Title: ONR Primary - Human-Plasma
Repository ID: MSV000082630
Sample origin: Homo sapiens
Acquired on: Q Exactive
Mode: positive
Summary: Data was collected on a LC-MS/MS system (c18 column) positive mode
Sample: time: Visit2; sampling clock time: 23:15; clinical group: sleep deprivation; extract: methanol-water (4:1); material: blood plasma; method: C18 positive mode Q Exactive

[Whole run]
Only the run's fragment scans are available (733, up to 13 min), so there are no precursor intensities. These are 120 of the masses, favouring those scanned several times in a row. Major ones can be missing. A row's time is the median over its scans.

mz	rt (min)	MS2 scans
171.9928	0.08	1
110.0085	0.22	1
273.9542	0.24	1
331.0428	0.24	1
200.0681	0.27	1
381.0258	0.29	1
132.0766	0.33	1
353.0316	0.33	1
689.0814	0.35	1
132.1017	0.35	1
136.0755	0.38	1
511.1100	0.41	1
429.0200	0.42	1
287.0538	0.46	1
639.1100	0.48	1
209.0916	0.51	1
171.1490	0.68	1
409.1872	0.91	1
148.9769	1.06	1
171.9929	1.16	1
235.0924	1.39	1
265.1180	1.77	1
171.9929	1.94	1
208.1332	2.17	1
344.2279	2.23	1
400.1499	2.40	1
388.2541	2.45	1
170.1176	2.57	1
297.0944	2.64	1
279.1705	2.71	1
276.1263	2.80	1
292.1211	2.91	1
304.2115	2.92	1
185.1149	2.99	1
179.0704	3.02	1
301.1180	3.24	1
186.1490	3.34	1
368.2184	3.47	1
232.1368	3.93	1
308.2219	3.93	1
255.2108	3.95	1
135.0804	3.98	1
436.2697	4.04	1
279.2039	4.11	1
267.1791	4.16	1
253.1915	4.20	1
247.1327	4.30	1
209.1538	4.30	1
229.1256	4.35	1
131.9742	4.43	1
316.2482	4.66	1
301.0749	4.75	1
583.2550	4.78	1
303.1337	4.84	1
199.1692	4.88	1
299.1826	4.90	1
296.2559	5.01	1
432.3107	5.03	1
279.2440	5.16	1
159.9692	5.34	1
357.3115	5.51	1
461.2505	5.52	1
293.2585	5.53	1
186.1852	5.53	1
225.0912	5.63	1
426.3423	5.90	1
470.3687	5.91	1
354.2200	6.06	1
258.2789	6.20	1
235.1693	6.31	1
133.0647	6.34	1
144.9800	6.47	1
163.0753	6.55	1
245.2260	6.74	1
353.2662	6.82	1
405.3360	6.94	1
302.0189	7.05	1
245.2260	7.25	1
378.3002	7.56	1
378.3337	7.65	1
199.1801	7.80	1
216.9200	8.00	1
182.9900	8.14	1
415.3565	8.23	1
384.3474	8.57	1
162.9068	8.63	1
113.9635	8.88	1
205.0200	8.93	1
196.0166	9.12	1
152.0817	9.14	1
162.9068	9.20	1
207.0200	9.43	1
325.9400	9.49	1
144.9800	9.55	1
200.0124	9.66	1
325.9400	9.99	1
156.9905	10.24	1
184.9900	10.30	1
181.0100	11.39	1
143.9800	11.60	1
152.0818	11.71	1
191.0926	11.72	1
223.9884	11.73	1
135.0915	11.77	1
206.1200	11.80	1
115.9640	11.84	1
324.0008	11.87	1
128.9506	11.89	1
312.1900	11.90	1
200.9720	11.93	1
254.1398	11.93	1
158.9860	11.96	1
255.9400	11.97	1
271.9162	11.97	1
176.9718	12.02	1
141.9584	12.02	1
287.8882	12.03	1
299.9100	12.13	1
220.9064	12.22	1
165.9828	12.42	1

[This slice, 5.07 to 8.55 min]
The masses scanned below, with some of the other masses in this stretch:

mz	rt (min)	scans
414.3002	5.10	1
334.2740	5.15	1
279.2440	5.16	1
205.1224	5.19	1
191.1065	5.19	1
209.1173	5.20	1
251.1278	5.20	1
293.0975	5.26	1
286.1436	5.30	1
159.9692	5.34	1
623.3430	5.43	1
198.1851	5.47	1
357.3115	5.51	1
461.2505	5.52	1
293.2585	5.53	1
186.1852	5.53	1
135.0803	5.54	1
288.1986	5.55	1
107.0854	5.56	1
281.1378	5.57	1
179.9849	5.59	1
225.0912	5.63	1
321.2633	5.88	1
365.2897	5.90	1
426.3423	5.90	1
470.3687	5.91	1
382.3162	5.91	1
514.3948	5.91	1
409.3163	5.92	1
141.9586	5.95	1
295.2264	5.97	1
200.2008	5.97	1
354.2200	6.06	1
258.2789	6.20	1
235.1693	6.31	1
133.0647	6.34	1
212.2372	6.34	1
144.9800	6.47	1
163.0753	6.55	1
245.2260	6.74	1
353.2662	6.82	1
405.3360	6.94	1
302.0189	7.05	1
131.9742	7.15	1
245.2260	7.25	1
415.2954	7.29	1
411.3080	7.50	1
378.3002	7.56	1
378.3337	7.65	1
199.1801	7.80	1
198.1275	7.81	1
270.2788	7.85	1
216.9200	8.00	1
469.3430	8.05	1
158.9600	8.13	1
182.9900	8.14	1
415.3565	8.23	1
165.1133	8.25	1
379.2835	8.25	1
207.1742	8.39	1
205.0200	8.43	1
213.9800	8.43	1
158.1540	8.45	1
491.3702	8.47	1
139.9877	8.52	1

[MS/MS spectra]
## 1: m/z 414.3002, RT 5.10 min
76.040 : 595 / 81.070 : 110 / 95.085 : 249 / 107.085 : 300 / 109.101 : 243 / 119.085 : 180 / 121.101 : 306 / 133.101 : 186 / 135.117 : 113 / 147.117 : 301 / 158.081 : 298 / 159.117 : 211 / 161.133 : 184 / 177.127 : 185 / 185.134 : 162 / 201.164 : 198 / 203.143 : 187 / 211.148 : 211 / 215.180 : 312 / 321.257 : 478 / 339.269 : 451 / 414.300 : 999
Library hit: Glycoursodeoxycholic acid; C26H43NO5; [M+H-2H2O]+; CC(CCC(=O)NCC(=O)O)C1CCC2C3C(O)CC4CC(O)CCC4(C)C3CCC12C. Could also be glycodeoxycholic acid (CC(CCC(=O)NCC(=O)O)C1CCC2C3CCC4CC(O)CCC4(C)C3CC(O)C12C).
Peaks:
- 76.040: C2H6NO2+
- 81.070: C6H9+
- 95.085: C7H11+
- 107.085: C8H11+
- 109.101: C8H13+
- 119.085: C9H11+
- 121.101: C9H13+
- 133.101: C10H13+
- 135.117: C10H15+
- 147.117: C11H15+
- 158.081: C7H12NO3+
- 159.117: C12H15+
- 161.133: C12H17+
- 177.127: C12H17O+
- 201.164: C15H21+
- 211.148: C16H19+
- 215.180: C16H23+
- 321.257: C24H33+
- 339.269: C24H35O+
- 414.300: C26H40NO3+ precursor

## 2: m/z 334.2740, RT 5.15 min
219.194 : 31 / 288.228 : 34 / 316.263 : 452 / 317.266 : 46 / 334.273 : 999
The ion is C21H36NO2+.
Peaks:
- 316.263: C21H34NO+
- 334.273: C21H36NO2+ precursor

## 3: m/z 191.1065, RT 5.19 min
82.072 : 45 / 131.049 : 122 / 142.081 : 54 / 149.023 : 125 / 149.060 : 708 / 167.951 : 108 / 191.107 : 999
The ion is C12H15O2+.
Ranked candidates for C12H14O2 [M+H]+:
- 45% Propyl cinnamate, CCCOC(=O)C=Cc1ccccc1
- 20% Isopropyl cinnamate, CC(C)OC(=O)C=Cc1ccccc1
- 35% none of these
Peaks:
- 131.049: C9H7O+
- 149.060: C9H9O2+
- 191.107: C12H15O2+ precursor

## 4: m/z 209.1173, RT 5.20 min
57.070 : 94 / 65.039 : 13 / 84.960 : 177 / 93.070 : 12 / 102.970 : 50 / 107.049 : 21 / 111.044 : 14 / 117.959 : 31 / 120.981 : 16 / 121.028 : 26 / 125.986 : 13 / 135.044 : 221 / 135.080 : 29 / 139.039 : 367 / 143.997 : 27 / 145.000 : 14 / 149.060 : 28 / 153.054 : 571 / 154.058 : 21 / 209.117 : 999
The ion is C12H17O3+.
Ranked candidates for C12H16O3 [M+H]+:
- 11% 1-(2,4-dihydroxyphenyl)-3-methylpentan-1-one, CCC(C)CC(=O)c1ccc(O)cc1O
- 3% 1-(2,4-dihydroxyphenyl)-3,3-dimethylbutan-1-one, CC(C)(C)CC(=O)c1ccc(O)cc1O
- 86% none of these
Peaks:
- 57.070: C4H9+
- 121.028: C7H5O2+
- 135.044: C8H7O2+
- 135.080: C9H11O+
- 139.039: C7H7O3+
- 149.060: C9H9O2+
- 153.054: C8H9O3+
- 209.117: C12H17O3+ precursor

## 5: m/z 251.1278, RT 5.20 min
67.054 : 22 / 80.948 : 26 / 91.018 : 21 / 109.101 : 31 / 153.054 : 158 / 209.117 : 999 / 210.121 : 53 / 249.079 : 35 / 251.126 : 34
The ion is C14H19O4+.
Ranked candidates:
- 12% CCCCCc1oc(CCC(=O)O)c(C(=O)O)c1C as [M+H-H2O]+
- 10% (7-methoxy-2,2-dimethyl-3,4-dihydrochromen-6-yl) acetate, COc1cc2c(cc1OC(C)=O)CCC(C)(C)O2 as [M+H]+
- 78% none of these
Peaks:
- 153.054: C8H9O3+
- 209.117: C12H17O3+
- 251.126: C14H19O4+ precursor

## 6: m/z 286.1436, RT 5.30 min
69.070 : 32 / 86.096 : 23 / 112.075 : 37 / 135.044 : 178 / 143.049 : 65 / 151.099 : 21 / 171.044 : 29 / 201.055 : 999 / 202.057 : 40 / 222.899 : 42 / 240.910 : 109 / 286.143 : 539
Putatively Piperine (C17H19NO3, [M+H]+): O=C(C=CC=Cc1ccc2c(c1)OCO2)N1CCCCC1.
Peaks:
- 86.096: C5H12N+ (*N1CCCCC1)
- 112.075: C6H10NO+ (*C(=O)N1CCCCC1)
- 135.044: C8H7O2+
- 143.049: C10H7O+
- 171.044: C11H7O2+
- 201.055: C12H9O3+ (*C(=O)C=CC=Cc1ccc2c(c1)OCO2)
- 286.143: C17H20NO3+ precursor

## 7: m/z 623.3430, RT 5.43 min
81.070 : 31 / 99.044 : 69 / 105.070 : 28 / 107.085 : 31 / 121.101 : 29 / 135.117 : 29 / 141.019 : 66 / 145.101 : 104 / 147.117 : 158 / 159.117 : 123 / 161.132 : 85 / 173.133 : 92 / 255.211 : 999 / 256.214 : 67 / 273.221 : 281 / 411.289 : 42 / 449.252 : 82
C33H51O11+; most likely C33H50O11 as [M+H]+. No structure assigned.
Ranked candidates for C33H50O11 [M+H]+:
- 14% CC1C2C(CC3C4CCC5CC(OC6OC(C(=O)O)C(O)C(O)C6O)CCC5(C)C4CCC32C)OC12CCC(C(=O)O)CO2 (in silico)
- 86% none of these
Peaks:
- 99.044: C5H7O2+
- 141.019: C6H5O4+
- 145.101: C11H13+
- 147.117: C11H15+
- 159.117: C12H15+
- 161.132: C12H17+
- 173.133: C13H17+
- 255.211: C19H27+
- 273.221: C19H29O+
- 411.289: C27H39O3+
- 449.252: C25H37O7+

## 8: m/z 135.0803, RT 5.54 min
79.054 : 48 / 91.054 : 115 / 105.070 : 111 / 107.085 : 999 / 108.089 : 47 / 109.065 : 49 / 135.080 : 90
The ion is C9H11O+. Class: Benzene and substituted derivatives.
Peaks:
- 79.054: C6H7+
- 91.054: C7H7+
- 105.070: C8H9+
- 107.085: C8H11+
- 109.065: C7H9O+
- 135.080: C9H11O+ precursor

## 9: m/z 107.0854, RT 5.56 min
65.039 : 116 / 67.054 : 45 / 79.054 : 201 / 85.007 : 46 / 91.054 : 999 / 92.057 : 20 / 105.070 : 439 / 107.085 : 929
The ion is C8H11+.
Peaks:
- 65.039: C5H5+
- 67.054: C5H7+
- 79.054: C6H7+
- 91.054: C7H7+
- 107.085: C8H11+ precursor

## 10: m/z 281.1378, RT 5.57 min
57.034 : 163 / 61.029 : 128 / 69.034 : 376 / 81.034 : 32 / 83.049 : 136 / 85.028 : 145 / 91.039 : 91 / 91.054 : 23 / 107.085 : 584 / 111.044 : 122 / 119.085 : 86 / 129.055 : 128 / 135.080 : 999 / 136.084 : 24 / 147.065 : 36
The ion is C15H21O5+.
Ranked candidates for C15H22O6 [M+H-H2O]+:
- 27% Cc1ccc(C2OC(CO)C(O)C(C(O)CO)O2)cc1C
- 9% Cc1ccc(C2OCC(O)C(C(O)C(O)CO)O2)cc1C
- 7% Cc1ccc(C2OCC(O)C(C(O)C(O)CO)O2)c(C)c1
- 57% none of these
Peaks:
- 57.034: C3H5O+
- 61.029: C2H5O2+
- 69.034: C4H5O+
- 83.049: C5H7O+
- 85.028: C4H5O2+
- 91.039: C3H7O3+
- 107.085: C8H11+
- 111.044: C6H7O2+
- 119.085: C9H11+
- 129.055: C6H9O3+
- 135.080: C9H11O+

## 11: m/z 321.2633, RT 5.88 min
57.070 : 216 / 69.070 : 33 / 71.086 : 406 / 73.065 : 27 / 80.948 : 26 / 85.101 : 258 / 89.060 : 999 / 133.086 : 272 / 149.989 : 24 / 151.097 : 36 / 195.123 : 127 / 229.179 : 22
C17H37O5+; most likely C17H36O5 as [M+H]+. No structure assigned.
Peaks:
- 57.070: C4H9+
- 71.086: C5H11+
- 85.101: C6H13+
- 195.123: C8H19O5+

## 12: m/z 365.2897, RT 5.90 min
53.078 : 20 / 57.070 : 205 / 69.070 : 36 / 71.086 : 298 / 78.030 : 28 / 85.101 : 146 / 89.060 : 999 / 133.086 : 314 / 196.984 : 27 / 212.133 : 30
C19H41O6+; most likely C19H40O6 as [M+H]+. No structure assigned. Class: Organooxygen compounds.
Peaks:
- 57.070: C4H9+
- 71.086: C5H11+
- 85.101: C6H13+
- 89.060: C4H9O2+
- 133.086: C6H13O3+

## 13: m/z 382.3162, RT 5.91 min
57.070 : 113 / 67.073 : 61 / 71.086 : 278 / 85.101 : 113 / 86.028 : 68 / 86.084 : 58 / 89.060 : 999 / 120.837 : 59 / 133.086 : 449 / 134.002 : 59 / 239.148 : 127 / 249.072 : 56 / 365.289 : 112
Elutes with scan 12, and the two masses fit one molecule, C19H40O6, as [M+H]+ there and [M+NH4]+ here. [M+NH4]+ of C19H40O6; a weak lead is 3,6,9,12,15-Pentaoxatetracosan-1-ol, CCCCCCCCCOCCOCCOCCOCCOCCO or something close to it. Class: Organooxygen compounds.
Ranked candidates for C19H40O6 [M+NH4]+:
- 37% 3,6,9,12,15-Pentaoxatetracosan-1-ol, CCCCCCCCCOCCOCCOCCOCCOCCO
- 7% CCC(C)CCCCCOCCOCCOCCOCCOCCO
- 7% CCCCCCC(C)COCCOCCOCCOCCOCCO
- 5% CCCC(C)CCCCOCCOCCOCCOCCOCCO
- 5% CCCCCC(C)CCOCCOCCOCCOCCOCCO
- 39% none of these
Peaks:
- 57.070: C4H9+
- 71.086: C5H11+
- 85.101: C6H13+
- 89.060: C4H9O2+
- 133.086: C6H13O3+
- 239.148: C10H23O6+
- 365.289: C19H41O6+

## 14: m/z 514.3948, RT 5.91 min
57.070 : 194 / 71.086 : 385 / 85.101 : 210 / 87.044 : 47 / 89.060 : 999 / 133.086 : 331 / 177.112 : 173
C25H56NO9+; most likely C25H52O9 as [M+NH4]+. No structure assigned. Class: Organooxygen compounds.
Ranked candidates for C25H52O9 [M+NH4]+:
- 46% CCCCCCCCCOCCOCCOCCOCCOCCOCCOCCOCCO
- 3% CC(C)CCCCCCOCCOCCOCCOCCOCCOCCOCCOCCO (in silico)
- 51% none of these
Peaks:
- 57.070: C4H9+
- 71.086: C5H11+
- 85.101: C6H13+
- 87.044: C4H7O2+
- 89.060: C4H9O2+
- 133.086: C6H13O3+
- 177.112: C8H17O4+

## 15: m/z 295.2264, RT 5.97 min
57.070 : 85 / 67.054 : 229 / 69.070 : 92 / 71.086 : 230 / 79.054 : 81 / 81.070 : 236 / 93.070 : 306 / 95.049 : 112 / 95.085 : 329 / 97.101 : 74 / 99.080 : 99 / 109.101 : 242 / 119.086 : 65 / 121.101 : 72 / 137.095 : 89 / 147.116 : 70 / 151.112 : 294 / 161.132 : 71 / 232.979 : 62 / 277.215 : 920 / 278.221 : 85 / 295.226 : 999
The ion is C18H31O3+.
Peaks:
- 57.070: C4H9+
- 67.054: C5H7+
- 69.070: C5H9+
- 71.086: C5H11+
- 79.054: C6H7+
- 81.070: C6H9+
- 93.070: C7H9+
- 95.049: C6H7O+
- 95.085: C7H11+
- 97.101: C7H13+
- 99.080: C6H11O+
- 109.101: C8H13+
- 119.086: C9H11+
- 121.101: C9H13+
- 137.095: C9H13O+
- 147.116: C11H15+
- 151.112: C10H15O+
- 161.132: C12H17+
- 277.215: C18H29O2+
- 295.226: C18H31O3+ precursor

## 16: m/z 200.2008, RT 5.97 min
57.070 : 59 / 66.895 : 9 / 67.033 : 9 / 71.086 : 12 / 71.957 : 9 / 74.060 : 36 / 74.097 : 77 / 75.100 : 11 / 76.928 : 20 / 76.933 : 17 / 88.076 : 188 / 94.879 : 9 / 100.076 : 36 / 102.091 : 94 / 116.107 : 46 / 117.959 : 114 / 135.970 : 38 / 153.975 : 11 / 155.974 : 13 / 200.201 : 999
C12H26NO+; most likely C12H25NO as [M+H]+. No structure assigned.
Ranked candidates for C12H25NO [M+H]+:
- 9% N,N-diethyloctanamide, CCCCCCCC(=O)N(CC)CC
- 7% Dodecanamide, CCCCCCCCCCCC(N)=O
- 84% none of these
Peaks:
- 57.070: C4H9+
- 71.086: C5H11+
- 74.060: C3H8NO+
- 74.097: C4H12N+
- 88.076: C4H10NO+
- 100.076: C5H10NO+
- 102.091: C5H12NO+
- 116.107: C6H14NO+
- 200.201: C12H26NO+ precursor

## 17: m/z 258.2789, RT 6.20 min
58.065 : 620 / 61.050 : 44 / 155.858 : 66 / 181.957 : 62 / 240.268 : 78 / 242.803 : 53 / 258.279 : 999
The ion is C16H36NO+.
Peaks:
- 58.065: C3H8N+
- 240.268: C16H34N+
- 258.279: C16H36NO+ precursor

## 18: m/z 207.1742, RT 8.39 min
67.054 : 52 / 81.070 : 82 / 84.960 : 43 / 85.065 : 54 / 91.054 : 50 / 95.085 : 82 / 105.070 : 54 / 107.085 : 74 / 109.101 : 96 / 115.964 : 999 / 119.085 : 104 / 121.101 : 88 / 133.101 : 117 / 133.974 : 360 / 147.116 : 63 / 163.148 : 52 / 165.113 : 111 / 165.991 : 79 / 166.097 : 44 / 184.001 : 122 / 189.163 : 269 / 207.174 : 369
C14H23O+; most likely C14H22O as [M+H]+. No structure assigned. Much of the strong signal is not assigned to this ion.

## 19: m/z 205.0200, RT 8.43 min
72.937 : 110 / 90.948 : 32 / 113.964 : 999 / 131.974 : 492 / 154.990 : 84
Likely inorganic or metal-containing ion.

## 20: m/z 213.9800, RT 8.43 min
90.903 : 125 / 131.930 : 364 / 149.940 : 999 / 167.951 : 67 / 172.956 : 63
Likely inorganic or metal-containing ion.

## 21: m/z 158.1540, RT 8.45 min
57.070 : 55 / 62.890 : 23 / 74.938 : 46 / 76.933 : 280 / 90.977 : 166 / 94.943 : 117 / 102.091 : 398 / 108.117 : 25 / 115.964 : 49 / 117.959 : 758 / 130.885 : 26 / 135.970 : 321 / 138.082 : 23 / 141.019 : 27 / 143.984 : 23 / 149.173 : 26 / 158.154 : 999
C9H20NO+; most likely C9H19NO as [M+H]+. No structure assigned.

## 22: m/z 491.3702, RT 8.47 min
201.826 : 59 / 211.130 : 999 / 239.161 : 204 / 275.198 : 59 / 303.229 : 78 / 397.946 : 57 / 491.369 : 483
Formula candidates: C28H52NaO5+ 0.09. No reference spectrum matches.

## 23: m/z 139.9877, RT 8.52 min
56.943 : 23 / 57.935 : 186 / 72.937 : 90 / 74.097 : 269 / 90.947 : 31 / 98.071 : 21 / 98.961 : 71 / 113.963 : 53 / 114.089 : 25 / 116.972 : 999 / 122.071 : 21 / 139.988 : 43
Likely inorganic or metal-containing ion. A better scan would help confirm this.

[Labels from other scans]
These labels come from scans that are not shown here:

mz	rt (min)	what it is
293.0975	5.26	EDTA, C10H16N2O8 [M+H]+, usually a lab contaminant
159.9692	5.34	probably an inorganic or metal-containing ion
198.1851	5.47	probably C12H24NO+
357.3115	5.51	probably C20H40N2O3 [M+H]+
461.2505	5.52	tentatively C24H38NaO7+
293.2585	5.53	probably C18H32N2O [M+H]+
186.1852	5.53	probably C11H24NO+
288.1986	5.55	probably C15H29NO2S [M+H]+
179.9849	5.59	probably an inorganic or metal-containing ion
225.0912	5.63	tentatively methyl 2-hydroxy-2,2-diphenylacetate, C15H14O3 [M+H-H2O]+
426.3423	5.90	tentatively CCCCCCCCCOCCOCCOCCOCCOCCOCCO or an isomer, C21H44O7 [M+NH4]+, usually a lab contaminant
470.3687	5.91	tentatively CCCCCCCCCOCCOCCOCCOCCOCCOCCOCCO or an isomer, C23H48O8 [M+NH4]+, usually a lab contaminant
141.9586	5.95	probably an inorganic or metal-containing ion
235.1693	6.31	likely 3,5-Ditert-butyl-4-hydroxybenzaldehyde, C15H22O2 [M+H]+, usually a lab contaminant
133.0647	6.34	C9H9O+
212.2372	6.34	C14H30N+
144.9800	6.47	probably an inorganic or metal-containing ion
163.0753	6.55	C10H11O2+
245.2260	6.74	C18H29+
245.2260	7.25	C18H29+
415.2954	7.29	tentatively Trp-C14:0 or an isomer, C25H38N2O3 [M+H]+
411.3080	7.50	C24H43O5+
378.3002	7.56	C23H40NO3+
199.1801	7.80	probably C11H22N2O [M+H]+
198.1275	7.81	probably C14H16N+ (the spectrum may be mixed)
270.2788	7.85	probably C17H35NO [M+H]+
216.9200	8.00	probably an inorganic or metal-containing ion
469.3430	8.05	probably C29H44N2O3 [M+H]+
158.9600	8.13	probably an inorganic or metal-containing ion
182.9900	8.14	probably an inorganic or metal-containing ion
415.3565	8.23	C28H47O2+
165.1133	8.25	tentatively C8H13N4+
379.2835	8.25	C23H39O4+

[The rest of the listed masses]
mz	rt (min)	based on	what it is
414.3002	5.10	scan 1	putatively Glycoursodeoxycholic acid or an isomer, C26H43NO5 [M+H-2H2O]+
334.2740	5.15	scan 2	C21H36NO2+
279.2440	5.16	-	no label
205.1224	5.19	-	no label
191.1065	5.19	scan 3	C12H15O2+
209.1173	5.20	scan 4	C12H17O3+
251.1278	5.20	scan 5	C14H19O4+
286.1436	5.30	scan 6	putatively Piperine, C17H19NO3 [M+H]+
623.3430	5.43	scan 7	probably C33H50O11 [M+H]+
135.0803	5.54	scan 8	C9H11O+
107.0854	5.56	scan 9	C8H11+
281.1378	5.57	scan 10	C15H21O5+
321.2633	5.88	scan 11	probably C17H36O5 [M+H]+
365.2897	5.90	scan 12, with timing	probably [M+H]+ of the molecule that gives 382.3162 (tentatively 3,6,9,12,15-Pentaoxatetracosan-1-ol or an isomer), usually a lab contaminant
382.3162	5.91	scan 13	tentatively 3,6,9,12,15-Pentaoxatetracosan-1-ol or an isomer, C19H40O6 [M+NH4]+, usually a lab contaminant
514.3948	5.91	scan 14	probably C25H52O9 [M+NH4]+, in a PEG-type series, so probably a contaminant
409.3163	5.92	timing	probably [M+H]+ of the molecule that gives 426.3423 (tentatively CCCCCCCCCOCCOCCOCCOCCOCCOCCO or an isomer), usually a lab contaminant
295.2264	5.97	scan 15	C18H31O3+
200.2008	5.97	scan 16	probably C12H25NO [M+H]+
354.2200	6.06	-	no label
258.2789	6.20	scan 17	C16H36NO+
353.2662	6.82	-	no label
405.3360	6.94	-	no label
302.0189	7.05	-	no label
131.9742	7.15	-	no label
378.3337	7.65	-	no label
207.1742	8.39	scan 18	probably C14H22O [M+H]+ (the spectrum may be mixed)
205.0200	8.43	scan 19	probably an inorganic or metal-containing ion
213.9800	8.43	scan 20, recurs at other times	probably an inorganic or metal-containing ion (perhaps background, or a peak's tail)
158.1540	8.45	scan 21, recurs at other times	probably C9H19NO [M+H]+ (perhaps background, or a peak's tail)
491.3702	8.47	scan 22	no label
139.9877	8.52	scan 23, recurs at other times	probably an inorganic or metal-containing ion (perhaps background, or a peak's tail)

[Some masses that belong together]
- At 5.90 min, 2 masses probably come from one molecule, tentatively CCCCCCCCCOCCOCCOCCOCCOCCOCCO or an isomer (C21H44O7), usually a lab contaminant: 426.3423 [M+NH4]+ and 409.3163 [M+H]+.
- At 5.91 min, 2 masses probably come from one molecule, tentatively 3,6,9,12,15-Pentaoxatetracosan-1-ol or an isomer (C19H40O6), usually a lab contaminant: 382.3162 [M+NH4]+ and 365.2897 [M+H]+.